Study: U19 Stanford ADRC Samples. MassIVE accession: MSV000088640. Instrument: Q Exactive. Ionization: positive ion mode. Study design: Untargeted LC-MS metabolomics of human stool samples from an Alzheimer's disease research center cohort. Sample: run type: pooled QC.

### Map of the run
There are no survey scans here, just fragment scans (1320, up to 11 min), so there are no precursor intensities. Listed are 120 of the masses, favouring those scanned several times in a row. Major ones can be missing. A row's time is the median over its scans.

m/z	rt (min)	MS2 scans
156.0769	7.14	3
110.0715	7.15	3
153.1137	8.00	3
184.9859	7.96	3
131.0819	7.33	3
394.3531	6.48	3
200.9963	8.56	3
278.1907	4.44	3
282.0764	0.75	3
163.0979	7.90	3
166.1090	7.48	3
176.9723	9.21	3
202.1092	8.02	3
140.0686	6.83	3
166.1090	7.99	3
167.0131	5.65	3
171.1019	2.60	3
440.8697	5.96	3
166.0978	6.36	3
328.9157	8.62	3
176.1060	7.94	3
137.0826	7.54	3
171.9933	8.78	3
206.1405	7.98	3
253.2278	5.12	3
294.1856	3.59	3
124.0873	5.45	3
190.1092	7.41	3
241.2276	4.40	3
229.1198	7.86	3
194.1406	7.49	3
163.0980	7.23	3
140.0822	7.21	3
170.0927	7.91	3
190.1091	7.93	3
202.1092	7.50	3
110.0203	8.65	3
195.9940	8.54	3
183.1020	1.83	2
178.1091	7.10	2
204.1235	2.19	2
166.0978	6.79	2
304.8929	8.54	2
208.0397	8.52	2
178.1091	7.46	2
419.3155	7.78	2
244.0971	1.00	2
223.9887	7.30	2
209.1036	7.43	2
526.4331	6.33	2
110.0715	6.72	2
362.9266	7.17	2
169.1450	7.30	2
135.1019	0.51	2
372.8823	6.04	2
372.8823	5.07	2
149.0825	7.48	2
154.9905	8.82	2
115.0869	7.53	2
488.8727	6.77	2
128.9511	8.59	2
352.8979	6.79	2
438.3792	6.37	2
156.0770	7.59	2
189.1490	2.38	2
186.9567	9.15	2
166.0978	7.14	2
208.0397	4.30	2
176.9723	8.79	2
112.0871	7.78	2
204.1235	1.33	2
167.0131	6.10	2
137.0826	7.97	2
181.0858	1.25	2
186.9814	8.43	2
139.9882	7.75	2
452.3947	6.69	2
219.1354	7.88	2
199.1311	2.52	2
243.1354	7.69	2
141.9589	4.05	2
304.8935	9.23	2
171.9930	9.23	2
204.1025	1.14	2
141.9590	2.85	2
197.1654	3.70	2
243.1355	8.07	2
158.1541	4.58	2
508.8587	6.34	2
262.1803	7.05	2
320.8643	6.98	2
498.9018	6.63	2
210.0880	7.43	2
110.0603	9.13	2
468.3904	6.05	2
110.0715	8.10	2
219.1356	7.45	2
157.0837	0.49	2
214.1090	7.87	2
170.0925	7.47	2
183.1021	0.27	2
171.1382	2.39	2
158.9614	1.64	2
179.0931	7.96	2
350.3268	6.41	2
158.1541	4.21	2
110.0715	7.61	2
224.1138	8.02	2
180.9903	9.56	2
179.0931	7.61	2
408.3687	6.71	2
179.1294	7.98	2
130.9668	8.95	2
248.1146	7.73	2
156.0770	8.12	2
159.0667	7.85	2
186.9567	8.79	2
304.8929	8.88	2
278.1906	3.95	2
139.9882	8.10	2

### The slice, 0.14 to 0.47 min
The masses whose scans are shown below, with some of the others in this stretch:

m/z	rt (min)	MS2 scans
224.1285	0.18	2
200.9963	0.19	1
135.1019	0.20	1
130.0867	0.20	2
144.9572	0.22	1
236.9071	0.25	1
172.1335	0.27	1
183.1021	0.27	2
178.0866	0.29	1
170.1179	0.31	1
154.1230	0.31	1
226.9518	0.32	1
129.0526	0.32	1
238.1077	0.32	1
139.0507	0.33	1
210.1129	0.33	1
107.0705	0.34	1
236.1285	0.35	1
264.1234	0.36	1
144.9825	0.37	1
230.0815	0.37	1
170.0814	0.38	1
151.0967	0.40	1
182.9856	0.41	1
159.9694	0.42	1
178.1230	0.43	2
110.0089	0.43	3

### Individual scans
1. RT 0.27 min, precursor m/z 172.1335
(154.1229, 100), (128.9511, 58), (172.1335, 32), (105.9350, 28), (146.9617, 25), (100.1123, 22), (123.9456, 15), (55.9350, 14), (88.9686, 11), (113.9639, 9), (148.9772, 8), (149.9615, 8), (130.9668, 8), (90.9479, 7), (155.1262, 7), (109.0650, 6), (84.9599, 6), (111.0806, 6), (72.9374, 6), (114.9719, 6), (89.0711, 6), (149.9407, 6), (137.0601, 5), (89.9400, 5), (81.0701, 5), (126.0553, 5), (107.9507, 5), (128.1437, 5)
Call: Likely formula C9H17NO2 ([M+H]+, ion C9H18NO2+).

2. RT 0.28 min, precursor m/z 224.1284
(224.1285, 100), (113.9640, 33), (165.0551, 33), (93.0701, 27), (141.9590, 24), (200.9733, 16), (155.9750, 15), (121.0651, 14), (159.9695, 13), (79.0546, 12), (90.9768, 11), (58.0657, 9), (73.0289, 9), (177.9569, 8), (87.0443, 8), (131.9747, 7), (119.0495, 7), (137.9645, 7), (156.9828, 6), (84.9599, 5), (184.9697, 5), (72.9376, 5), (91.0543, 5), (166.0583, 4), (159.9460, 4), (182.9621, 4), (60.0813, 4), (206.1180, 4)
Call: Tentative composition C12H18NO3+.

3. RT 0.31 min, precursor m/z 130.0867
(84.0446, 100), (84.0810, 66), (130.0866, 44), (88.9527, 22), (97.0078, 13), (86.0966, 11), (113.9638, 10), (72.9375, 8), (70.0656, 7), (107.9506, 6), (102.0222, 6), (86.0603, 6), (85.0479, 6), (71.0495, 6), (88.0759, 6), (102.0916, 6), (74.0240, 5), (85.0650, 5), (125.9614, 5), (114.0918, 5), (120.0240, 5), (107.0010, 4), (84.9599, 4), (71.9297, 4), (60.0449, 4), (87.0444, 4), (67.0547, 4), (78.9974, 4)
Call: Likely formula C6H11NO2 ([M+H]+, ion C6H12NO2+).
Annotated peaks:
  m/z 60.0449 C2H6NO+
  m/z 70.0656 C4H8N+
  m/z 71.0495 C4H7O+
  m/z 74.0240 C2H4NO2+
  m/z 84.0446 C4H6NO+
  m/z 84.0810 C5H10N+
  m/z 85.0650 C5H9O+
  m/z 86.0603 C4H8NO+
  m/z 86.0966 C5H12N+
  m/z 87.0444 C4H7O2+
  m/z 88.0759 C4H10NO+
  m/z 102.0916 C5H12NO+
  m/z 130.0866 C6H12NO2+ (precursor)

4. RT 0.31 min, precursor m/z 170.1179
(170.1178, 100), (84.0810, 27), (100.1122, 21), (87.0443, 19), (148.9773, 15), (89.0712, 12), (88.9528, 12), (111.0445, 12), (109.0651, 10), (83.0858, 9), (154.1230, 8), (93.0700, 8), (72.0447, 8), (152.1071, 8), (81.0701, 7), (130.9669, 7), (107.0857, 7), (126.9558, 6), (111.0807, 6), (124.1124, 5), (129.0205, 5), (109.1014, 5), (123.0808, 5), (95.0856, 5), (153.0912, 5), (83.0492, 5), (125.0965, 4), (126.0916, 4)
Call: Likely formula C9H15NO2 ([M+H]+, ion C9H16NO2+).
Annotated peaks:
  m/z 72.0447 C3H6NO+
  m/z 81.0701 C6H9+
  m/z 83.0492 C5H7O+
  m/z 83.0858 C6H11+
  m/z 84.0810 C5H10N+
  m/z 87.0443 C4H7O2+
  m/z 93.0700 C7H9+
  m/z 95.0856 C7H11+
  m/z 100.1122 C6H14N+
  m/z 107.0857 C8H11+
  m/z 109.0651 C7H9O+
  m/z 109.1014 C8H13+
  m/z 111.0445 C6H7O2+
  m/z 111.0807 C7H11O+
  m/z 123.0808 C8H11O+
  m/z 124.1124 C8H14N+
  m/z 125.0965 C8H13O+
  m/z 126.0916 C7H12NO+
  m/z 152.1071 C9H14NO+
  m/z 153.0912 C9H13O2+
  m/z 170.1178 C9H16NO2+ (precursor)

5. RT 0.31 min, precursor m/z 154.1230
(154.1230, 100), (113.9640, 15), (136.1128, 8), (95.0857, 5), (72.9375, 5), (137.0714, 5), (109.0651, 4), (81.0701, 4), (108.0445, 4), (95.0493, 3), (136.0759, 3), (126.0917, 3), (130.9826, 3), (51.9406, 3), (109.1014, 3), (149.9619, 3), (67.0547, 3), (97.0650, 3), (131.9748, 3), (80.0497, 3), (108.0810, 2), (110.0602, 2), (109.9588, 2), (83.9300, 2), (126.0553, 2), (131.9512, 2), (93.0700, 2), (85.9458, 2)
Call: Elutes with scan 1, and the two masses fit one molecule, C9H17NO2, as [M+H]+ there and [M+H-H2O]+ here. The ion is then C9H16NO+.

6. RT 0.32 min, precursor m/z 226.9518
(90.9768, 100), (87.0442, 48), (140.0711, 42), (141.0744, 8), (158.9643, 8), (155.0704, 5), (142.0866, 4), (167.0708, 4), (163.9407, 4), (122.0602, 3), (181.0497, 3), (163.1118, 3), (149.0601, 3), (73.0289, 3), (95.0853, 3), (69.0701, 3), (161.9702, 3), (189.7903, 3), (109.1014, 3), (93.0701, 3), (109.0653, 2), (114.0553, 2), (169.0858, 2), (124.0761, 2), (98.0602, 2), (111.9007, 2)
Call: Likely salt cluster ion.

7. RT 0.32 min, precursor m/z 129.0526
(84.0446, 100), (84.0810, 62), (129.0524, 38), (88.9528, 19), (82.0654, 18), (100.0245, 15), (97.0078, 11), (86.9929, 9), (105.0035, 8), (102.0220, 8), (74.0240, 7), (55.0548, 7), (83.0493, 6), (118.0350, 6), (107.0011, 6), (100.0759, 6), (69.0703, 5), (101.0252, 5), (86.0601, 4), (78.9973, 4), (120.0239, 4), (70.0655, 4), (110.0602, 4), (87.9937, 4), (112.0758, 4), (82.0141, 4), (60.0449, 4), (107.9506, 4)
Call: Low-mass fragments fit 84.0446 C4H6NO+, 74.0240 C2H4NO2+. Often a marker: 84.0446 (glutamate or glutamine fragment); isomers are possible. No formula scored well. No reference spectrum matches.

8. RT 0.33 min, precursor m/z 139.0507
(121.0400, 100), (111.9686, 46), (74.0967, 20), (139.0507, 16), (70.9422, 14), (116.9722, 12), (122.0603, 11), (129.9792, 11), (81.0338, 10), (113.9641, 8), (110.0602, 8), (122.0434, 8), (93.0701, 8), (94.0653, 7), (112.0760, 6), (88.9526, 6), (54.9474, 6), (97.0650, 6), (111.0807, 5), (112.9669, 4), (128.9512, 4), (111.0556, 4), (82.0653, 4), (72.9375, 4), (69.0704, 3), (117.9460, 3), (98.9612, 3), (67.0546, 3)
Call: Likely formula C6H6N2O2 ([M+H]+, ion C6H7N2O2+).

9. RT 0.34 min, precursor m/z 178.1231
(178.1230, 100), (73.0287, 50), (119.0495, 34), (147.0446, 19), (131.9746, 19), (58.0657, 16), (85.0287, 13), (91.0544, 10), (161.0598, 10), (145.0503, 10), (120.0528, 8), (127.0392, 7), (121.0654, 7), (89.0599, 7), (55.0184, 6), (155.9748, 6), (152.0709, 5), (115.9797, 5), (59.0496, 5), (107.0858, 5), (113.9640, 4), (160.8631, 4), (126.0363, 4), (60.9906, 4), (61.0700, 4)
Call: Losses from the precursor: C3H9N to 119.0495. Low-mass fragments fit 121.0654 C8H9O+, 107.0858 C8H11+, 91.0544 C7H7+, 59.0496 C3H7O+, 58.0657 C3H8N+, 55.0184 C3H3O+. Often a marker: 91.0544 (benzyl or tropylium); isomers are possible. No formula scored well. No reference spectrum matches.

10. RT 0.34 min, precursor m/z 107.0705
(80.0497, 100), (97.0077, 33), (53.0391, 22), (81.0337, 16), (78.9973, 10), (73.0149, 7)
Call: Likely formula C4H10O3 ([M+H]+, ion C4H11O3+). Some main peaks are unassigned, so the spectrum may be mixed.

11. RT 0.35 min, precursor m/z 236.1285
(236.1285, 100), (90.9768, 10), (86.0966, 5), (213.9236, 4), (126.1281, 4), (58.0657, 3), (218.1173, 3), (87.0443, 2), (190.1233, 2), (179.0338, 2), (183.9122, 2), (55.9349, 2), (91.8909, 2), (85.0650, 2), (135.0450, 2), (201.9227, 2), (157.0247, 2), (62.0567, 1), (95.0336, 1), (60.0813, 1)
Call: Likely formula C13H17NO3 ([M+H]+, ion C13H18NO3+).

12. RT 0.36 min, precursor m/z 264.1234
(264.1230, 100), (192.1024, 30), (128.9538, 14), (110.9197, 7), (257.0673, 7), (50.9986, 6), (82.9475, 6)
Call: Tentative composition C14H18NO4+.

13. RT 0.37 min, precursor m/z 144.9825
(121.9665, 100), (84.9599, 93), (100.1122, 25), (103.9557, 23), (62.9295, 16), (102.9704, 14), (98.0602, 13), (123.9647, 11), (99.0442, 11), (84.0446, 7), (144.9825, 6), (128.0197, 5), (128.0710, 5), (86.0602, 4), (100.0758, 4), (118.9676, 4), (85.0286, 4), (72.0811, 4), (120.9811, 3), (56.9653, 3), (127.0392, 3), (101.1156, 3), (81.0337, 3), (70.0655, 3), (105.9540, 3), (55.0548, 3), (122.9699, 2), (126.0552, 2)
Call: Likely inorganic or metal-containing ion. A better scan would help confirm this.

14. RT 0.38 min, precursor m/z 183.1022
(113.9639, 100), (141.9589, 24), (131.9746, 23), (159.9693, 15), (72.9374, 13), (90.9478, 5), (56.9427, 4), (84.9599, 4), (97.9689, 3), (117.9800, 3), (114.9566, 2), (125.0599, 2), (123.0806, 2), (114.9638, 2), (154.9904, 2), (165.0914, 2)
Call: Likely inorganic or metal-containing ion.

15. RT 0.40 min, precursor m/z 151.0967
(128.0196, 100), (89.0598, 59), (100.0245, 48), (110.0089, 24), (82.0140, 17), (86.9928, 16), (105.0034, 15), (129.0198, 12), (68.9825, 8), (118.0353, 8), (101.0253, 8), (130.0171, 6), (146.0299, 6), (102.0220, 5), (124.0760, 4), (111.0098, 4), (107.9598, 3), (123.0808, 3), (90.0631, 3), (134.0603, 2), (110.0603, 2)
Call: Ion formula C6H15O4+; adduct and structure open. Some main peaks are unassigned, so the spectrum may be mixed.

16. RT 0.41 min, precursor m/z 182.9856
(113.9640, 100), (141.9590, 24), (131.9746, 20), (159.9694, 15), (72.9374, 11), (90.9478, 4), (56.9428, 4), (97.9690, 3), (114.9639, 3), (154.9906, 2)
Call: Likely inorganic or metal-containing ion.

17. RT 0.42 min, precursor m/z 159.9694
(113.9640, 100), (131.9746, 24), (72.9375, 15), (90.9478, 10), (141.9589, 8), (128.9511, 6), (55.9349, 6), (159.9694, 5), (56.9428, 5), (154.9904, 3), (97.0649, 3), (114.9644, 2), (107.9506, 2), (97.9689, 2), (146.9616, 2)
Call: Likely inorganic or metal-containing ion.

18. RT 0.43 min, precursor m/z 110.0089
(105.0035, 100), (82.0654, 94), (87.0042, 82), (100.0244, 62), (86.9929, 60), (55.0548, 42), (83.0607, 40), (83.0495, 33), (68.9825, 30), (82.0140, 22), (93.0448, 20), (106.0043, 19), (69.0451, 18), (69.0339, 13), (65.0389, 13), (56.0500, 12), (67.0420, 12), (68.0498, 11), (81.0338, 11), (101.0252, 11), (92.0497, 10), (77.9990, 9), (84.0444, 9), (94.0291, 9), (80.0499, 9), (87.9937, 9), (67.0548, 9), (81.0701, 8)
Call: Reads as magnesium adduct ion (MgC3H4NO2+).

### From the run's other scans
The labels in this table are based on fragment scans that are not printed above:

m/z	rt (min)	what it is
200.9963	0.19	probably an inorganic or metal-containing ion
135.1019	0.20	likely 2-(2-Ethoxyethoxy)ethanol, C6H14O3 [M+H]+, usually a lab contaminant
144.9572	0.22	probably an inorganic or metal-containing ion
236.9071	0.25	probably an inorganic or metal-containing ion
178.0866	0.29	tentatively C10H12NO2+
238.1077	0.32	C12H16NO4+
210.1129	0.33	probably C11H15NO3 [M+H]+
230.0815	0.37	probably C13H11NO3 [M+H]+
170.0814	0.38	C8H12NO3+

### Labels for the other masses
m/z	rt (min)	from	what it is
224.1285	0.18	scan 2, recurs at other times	tentatively C12H18NO3+ (perhaps background, or a peak's tail)
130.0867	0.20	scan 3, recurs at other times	probably C6H11NO2 [M+H]+ (perhaps background, or a peak's tail)
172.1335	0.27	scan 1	probably C9H17NO2 [M+H]+
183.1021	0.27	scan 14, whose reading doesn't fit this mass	unknown
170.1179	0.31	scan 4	probably C9H15NO2 [M+H]+
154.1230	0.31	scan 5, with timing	probably [M+H-H2O]+ of the molecule that gives 172.1335 (C9H17NO2)
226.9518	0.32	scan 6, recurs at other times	probably a salt cluster ion (perhaps background, or a peak's tail)
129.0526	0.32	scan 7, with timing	probably [M+Na]+ of the molecule that gives 107.0705 (C4H10O3)
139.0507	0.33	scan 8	probably C6H6N2O2 [M+H]+
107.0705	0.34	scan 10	probably C4H10O3 [M+H]+ (the spectrum may be mixed)
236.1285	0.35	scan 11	probably C13H17NO3 [M+H]+
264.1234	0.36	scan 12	tentatively C14H18NO4+
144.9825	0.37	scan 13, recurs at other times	probably an inorganic or metal-containing ion (perhaps background, or a peak's tail)
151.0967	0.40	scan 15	probably C6H15O4+ (the spectrum may be mixed)
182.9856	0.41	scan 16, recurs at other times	probably an inorganic or metal-containing ion (perhaps background, or a peak's tail)
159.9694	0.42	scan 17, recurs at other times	probably an inorganic or metal-containing ion (perhaps background, or a peak's tail)
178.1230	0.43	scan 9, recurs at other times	unknown (perhaps background, or a peak's tail)
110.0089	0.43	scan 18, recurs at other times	probably a magnesium adduct ion (perhaps background, or a peak's tail)

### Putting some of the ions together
- At 0.27 min, 2 masses probably come from one molecule, C9H17NO2: 172.1335 [M+H]+ and 154.1230 [M+H-H2O]+.
- At 0.34 min, 2 masses probably come from one molecule, C4H10O3: 107.0705 [M+H]+ and 129.0526 [M+Na]+.